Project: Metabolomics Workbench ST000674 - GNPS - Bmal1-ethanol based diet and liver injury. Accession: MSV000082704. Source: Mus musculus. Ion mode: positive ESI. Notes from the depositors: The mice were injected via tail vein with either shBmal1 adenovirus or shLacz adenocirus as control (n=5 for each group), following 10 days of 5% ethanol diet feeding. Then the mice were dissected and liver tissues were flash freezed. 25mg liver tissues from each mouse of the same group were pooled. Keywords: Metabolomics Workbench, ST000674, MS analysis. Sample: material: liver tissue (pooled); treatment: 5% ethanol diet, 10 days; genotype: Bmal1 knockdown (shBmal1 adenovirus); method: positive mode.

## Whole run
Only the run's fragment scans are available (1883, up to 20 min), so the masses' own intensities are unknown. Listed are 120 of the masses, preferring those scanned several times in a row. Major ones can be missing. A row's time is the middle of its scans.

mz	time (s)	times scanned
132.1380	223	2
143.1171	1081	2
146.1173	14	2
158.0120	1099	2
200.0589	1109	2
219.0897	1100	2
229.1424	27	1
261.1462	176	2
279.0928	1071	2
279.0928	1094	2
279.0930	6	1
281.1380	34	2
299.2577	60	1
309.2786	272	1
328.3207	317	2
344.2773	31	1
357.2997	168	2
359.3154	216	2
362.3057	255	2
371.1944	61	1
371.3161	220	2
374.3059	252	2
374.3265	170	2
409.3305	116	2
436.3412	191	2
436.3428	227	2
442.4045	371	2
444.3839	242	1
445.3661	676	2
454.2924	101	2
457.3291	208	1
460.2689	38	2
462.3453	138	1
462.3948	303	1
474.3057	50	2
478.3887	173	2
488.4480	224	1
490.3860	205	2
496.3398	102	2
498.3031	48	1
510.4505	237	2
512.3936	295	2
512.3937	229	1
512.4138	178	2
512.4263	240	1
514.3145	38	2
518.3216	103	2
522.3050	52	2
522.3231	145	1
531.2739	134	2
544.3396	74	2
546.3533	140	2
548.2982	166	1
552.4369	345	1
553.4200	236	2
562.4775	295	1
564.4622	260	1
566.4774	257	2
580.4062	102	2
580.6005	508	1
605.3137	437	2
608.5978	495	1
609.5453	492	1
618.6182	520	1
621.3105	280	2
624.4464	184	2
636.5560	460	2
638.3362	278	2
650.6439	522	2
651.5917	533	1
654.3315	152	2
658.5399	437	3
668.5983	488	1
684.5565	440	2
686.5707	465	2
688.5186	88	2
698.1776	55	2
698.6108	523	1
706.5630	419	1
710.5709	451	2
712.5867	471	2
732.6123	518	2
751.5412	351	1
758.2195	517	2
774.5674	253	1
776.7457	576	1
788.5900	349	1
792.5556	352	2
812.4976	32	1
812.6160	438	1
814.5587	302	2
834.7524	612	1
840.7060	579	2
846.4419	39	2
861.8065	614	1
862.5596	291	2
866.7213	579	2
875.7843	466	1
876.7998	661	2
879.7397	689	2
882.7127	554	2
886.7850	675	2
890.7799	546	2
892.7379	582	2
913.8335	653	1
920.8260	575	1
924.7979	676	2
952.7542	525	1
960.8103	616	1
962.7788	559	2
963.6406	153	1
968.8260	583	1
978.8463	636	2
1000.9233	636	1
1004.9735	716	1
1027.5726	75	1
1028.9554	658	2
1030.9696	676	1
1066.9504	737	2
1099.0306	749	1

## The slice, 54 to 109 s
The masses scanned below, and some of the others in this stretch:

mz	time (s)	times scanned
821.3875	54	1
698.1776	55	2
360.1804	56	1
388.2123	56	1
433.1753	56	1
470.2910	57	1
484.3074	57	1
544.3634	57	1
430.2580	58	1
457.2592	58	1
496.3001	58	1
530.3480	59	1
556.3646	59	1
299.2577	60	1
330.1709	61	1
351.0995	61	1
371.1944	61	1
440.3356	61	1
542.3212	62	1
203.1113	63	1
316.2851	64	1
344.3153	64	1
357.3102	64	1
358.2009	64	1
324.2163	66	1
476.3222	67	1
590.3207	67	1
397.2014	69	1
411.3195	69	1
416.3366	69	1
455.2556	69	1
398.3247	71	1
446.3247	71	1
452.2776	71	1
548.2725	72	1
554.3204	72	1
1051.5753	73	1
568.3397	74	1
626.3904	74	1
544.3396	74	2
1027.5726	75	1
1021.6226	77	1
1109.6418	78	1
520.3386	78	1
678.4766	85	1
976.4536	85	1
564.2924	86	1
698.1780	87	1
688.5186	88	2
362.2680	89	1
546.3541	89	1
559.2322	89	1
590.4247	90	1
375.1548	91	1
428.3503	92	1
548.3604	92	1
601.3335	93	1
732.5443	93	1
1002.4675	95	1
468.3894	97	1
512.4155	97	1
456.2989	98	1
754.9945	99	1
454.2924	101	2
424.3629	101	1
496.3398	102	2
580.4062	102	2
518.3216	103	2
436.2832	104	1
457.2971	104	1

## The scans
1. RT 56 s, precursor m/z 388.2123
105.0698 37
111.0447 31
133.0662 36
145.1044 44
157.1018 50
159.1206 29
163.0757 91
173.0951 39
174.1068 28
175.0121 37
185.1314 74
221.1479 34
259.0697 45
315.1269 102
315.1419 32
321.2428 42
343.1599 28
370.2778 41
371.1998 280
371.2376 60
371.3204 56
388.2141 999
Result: Small ions: 157.1018 C12H13+, 111.0447 C6H7O2+, 105.0698 C8H9+.

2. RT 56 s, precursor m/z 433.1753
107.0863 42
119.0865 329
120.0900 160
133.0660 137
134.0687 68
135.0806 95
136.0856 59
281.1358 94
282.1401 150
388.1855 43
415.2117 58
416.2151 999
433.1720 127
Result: Small ions: 135.0806 C9H11O+, 119.0865 C9H11+.

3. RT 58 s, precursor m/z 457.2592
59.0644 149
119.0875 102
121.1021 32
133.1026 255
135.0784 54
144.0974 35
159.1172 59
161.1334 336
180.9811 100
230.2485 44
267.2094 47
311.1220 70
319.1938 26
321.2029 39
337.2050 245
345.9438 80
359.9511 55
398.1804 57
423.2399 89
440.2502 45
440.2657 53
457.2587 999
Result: Small ions: 161.1334 C12H17+, 159.1172 C12H15+, 121.1021 C9H13+.

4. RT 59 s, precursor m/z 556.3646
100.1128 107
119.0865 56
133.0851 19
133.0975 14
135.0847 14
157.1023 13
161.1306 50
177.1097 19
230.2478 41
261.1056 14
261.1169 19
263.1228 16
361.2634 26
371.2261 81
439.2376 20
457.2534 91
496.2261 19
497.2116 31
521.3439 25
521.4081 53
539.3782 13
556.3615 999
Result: Small ions: 119.0865 C9H11+, 100.1128 C6H14N+.

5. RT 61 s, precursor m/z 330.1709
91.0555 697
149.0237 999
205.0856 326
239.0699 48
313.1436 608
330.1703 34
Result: Benzyl butyl phthalate, CCCCOC(=O)c1ccccc1C(=O)OCc1ccccc1 or a close isomer (C19H20O4, [M+NH4]+). Likely class: Benzene and substituted derivatives.
Peak assignments: m/z 330.1703 C19H24NO4+ precursor | m/z 313.1436 C19H21O4+ (NH3 lost) | m/z 205.0856 C12H13O3+ | m/z 149.0237 C8H5O3+

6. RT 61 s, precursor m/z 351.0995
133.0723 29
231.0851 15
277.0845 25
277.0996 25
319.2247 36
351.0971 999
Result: Elutes with scan 5, and the two masses fit one molecule, C19H20O4, as [M+NH4]+ there and [M+K]+ here. That would make the ion C19H20KO4+.

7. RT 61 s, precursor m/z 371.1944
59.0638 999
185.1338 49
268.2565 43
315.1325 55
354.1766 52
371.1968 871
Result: Best ion formula, uncertain: C21H27N2O4+. This ion alone may not settle the call. Some main peaks are unassigned, so the spectrum may be mixed.

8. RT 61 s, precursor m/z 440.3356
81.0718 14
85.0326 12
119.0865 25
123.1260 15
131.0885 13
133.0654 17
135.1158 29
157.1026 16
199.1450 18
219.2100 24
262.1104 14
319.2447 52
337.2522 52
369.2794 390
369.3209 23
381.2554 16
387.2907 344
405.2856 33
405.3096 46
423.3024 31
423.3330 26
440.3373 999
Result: [M+NH4]+ of C25H42O5; probably Cholic Acid, Methyl Ester, COC(=O)CCC(C)C1CCC2C3C(O)CC4CC(O)CCC4(C)C3CC(O)C12C or a near isomer. Likely class: Steroids and steroid derivatives.
Peak assignments: m/z 440.3373 C25H46NO5+ precursor | m/z 387.2907 C25H39O3+ (2 H2O + NH3 lost) | m/z 369.2794 C25H37O2+ | m/z 337.2522 C24H33O+ | m/z 219.2100 C16H27+ | m/z 133.0654 C9H9O+ | m/z 119.0865 C9H11+
Ranked candidates for C25H42O5 [M+NH4]+: Cholic Acid, Methyl Ester, COC(=O)CCC(C)C1CCC2C3C(O)CC4CC(O)CCC4(C)C3CC(O)C12C (26%) | CC(CC(C)C1CCC2C3C(O)CC4CC(O)CCC4(C)C3CC(O)C12C)C(=O)O (6%) | COC(=O)CCC(C)C1CC(O)C2C3C(O)CC4CC(O)CCC4(C)C3CCC12C (3%) | something else (65%)

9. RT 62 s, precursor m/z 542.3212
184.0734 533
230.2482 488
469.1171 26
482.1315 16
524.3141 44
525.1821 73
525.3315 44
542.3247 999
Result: Probably LPC 20:5, C28H48NO7P, as [M+H]+.
Peak assignments: m/z 542.3247 C28H49NO7P+ precursor | m/z 524.3141 C28H47NO6P+ (H2O lost) | m/z 230.2482 C14H32NO+ | m/z 184.0734 C5H15NO4P+

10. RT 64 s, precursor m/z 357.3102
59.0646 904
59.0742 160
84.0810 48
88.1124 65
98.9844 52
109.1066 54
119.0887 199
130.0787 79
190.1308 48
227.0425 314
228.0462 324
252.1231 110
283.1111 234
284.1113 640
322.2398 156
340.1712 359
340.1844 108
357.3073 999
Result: Small ions: 88.1124 C5H14N+, 84.0810 C5H10N+.

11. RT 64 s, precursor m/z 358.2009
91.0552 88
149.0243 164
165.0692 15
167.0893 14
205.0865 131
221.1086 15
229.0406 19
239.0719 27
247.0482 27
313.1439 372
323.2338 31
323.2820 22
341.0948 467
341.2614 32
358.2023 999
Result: Losses from the precursor: C2H7N to 313.1439. Small ions: 91.0552 C7H7+.

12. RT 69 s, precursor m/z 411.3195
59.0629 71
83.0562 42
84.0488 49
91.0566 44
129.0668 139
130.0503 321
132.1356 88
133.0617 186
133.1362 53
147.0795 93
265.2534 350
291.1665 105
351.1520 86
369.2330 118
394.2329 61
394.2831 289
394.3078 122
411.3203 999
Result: Best ion formula, uncertain: C23H43N2O4+.

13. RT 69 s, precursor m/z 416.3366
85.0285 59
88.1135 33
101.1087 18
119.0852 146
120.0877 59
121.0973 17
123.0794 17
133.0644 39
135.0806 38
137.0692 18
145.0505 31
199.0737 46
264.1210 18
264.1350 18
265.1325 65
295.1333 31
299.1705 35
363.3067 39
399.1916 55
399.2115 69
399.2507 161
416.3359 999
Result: Ion formula C23H46NO5+; adduct and structure open.

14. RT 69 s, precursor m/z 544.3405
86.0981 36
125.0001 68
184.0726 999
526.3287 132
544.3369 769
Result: A weak lead: LPC 20:4, C28H50NO7P, [M+H]+.
Peak assignments: m/z 544.3369 C28H51NO7P+ precursor | m/z 526.3287 C28H49NO6P+ (H2O lost) | m/z 184.0726 C5H15NO4P+ | m/z 125.0001 C2H6O4P+

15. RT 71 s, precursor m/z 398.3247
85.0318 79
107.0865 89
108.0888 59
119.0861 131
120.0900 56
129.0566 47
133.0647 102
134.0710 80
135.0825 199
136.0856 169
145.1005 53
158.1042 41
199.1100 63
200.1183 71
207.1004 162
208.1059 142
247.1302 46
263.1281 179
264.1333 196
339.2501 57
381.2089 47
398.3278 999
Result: Small ions: 145.1005 C11H13+, 134.0710 C7H8N3+, 119.0861 C9H11+.

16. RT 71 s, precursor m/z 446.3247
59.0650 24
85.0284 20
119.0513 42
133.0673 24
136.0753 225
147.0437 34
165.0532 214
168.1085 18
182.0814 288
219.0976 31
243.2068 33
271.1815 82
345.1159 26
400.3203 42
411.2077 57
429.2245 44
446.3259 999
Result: Losses from the precursor: CH2O2 to 400.3203. Small ions: 85.0284 C4H5O2+.

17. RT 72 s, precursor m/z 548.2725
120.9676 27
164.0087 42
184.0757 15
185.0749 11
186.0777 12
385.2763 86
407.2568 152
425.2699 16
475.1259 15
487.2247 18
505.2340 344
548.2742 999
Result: A weak lead: LPE 22:6, C27H44NO7P, [M+Na]+.
Peak assignments: m/z 548.2742 C27H44NNaO7P+ precursor | m/z 505.2340 C25H39NaO7P+ (C2H5N lost) | m/z 487.2247 C25H37NaO6P+ (C2H7NO lost) | m/z 184.0757 C12H10NO+ | m/z 164.0087 C2H8NNaO4P+ | m/z 120.9676 C2H2O4P+

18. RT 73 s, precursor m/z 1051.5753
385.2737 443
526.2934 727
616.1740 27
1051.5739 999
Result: Comes out with scan 17, and together they fit one molecule, C27H44NO7P, as [M+Na]+ there and [2M+H]+ here. That would make the ion C54H89N2O14P2+.

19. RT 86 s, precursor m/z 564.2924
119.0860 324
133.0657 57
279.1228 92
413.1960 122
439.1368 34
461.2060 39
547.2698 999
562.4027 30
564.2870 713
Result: Best ion formula, uncertain: C33H42NO7+.
Peak assignments: m/z 547.2698 C33H39O7+ (NH3 lost) | m/z 413.1960 C24H29O6+ | m/z 279.1228 C15H19O5+ | m/z 133.0657 C9H9O+ | m/z 119.0860 C9H11+

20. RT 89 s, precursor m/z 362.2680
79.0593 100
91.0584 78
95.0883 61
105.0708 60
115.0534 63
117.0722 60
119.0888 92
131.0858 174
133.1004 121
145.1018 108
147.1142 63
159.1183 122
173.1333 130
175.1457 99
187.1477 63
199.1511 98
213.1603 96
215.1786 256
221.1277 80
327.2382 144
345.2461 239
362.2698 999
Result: Ion formula C22H36NO3+; adduct and structure open.

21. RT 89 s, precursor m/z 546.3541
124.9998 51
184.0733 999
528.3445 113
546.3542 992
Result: Likely formula C28H52NO7P ([M+H]+, ion C28H53NO7P+). Likely class: Glycerophospholipids.
Peak assignments: m/z 546.3542 C28H53NO7P+ precursor | m/z 528.3445 C28H51NO6P+ (H2O lost) | m/z 184.0733 C5H15NO4P+ | m/z 124.9998 C2H6O4P+

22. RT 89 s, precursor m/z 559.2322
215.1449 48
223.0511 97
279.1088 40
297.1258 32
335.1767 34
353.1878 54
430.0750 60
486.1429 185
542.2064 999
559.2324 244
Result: Losses from the precursor: NH3 to 542.2064.

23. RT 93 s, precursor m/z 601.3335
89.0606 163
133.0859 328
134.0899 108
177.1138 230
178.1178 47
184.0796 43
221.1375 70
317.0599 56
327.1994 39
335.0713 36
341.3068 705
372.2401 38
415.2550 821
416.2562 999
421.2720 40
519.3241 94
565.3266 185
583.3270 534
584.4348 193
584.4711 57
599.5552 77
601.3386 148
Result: A weak lead: LPI 18:0, C27H53O12P, [M+H]+.
Peak assignments: m/z 601.3386 C27H54O12P+ precursor | m/z 583.3270 C27H52O11P+ (H2O lost) | m/z 421.2720 C21H42O6P+ | m/z 416.2562 C25H36O5+• | m/z 341.3068 C21H41O3+ | m/z 221.1375 C10H21O5+ | m/z 133.0859 C6H13O3+ | m/z 89.0606 C4H9O2+

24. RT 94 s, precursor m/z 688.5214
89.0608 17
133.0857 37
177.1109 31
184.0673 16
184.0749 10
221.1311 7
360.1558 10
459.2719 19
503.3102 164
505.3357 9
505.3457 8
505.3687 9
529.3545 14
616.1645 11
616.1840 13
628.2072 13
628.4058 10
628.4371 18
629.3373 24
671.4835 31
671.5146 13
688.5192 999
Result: Ion formula C34H74NO12+; adduct and structure open. A better scan would help confirm this.

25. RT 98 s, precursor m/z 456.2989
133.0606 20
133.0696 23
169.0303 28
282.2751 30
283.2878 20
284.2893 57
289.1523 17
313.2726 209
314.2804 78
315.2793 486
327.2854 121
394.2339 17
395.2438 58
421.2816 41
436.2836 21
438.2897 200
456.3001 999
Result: Ion formula C21H45NO7P+; adduct and structure open. What was isolated is the M+2 isotope of that ion.

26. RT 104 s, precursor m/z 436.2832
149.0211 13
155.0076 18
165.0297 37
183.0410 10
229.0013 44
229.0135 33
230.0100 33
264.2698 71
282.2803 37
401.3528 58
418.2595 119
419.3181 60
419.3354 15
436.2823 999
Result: Best ion formula, uncertain: C21H43NO6P+. This ion alone may not settle the call.

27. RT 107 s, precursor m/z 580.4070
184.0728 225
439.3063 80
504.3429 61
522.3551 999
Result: Unassigned.

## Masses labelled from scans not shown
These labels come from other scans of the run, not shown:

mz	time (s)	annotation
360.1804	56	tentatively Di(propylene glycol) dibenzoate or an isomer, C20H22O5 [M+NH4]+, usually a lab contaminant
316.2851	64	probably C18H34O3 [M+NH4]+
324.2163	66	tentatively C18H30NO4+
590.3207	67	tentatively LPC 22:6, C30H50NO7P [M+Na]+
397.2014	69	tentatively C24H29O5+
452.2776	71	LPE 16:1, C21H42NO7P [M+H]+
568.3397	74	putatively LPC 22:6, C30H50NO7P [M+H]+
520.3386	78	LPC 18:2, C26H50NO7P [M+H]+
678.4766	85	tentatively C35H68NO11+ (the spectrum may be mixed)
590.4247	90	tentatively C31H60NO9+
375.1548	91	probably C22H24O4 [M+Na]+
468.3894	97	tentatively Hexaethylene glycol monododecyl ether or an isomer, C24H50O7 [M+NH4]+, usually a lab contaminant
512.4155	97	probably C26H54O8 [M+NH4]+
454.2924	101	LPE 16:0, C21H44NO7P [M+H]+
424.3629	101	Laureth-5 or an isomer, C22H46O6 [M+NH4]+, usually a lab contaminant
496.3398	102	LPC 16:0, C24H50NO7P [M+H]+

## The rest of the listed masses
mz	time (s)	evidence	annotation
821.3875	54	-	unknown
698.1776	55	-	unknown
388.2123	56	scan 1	unknown
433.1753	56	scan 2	unknown
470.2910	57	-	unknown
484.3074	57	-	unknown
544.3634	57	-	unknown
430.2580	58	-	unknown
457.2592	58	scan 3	unknown
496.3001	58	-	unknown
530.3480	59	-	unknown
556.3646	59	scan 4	unknown
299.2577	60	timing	probably [M+H]+ of the molecule that gives 316.2851 (C18H34O3)
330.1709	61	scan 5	Benzyl butyl phthalate or an isomer, C19H20O4 [M+NH4]+, usually a lab contaminant
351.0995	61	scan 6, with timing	probably [M+K]+ of the molecule that gives 330.1709 (Benzyl butyl phthalate or an isomer), usually a lab contaminant
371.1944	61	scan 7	tentatively C21H27N2O4+ (the spectrum may be mixed)
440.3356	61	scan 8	likely Cholic Acid, Methyl Ester or an isomer, C25H42O5 [M+NH4]+
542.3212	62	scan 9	likely LPC 20:5, C28H48NO7P [M+H]+
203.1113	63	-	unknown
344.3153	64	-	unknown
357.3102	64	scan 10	unknown
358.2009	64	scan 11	unknown
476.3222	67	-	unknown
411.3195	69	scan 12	tentatively C23H43N2O4+
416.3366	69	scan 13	probably C23H46NO5+
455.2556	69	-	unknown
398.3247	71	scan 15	unknown
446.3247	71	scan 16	unknown
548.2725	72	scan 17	tentatively LPE 22:6, C27H44NO7P [M+Na]+
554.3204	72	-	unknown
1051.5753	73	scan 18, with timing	probably [2M+H]+ of the molecule that gives 548.2725 (tentatively LPE 22:6)
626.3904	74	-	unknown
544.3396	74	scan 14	tentatively LPC 20:4, C28H50NO7P [M+H]+
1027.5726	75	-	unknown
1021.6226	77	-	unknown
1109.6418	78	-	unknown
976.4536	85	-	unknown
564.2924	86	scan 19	tentatively C33H42NO7+
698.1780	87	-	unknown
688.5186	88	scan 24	probably C34H74NO12+
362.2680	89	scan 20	probably C22H36NO3+
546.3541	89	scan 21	probably C28H52NO7P [M+H]+
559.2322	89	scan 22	unknown
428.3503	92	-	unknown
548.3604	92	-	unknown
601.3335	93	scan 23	tentatively LPI 18:0, C27H53O12P [M+H]+
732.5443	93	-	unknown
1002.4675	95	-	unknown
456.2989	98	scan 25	perhaps an isotope peak of C21H45NO7P+
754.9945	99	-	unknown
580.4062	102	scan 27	unknown
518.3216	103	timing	probably [M+Na]+ of the molecule that gives 496.3398 (LPC 16:0)
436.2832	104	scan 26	tentatively C21H43NO6P+
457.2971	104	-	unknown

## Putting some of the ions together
- At 61 s, 2 masses probably come from one molecule, Benzyl butyl phthalate or an isomer (C19H20O4), usually a lab contaminant: 330.1709 [M+NH4]+ and 351.0995 [M+K]+.
- At 64 s, 2 masses probably come from one molecule, C18H34O3: 316.2851 [M+NH4]+ and 299.2577 [M+H]+.
- At 72 s, 2 masses probably come from one molecule, tentatively LPE 22:6 (C27H44NO7P): 548.2725 [M+Na]+ and 1051.5753 [2M+H]+.
- At 102 s, 2 masses probably come from one molecule, LPC 16:0 (C24H50NO7P): 496.3398 [M+H]+ and 518.3216 [M+Na]+.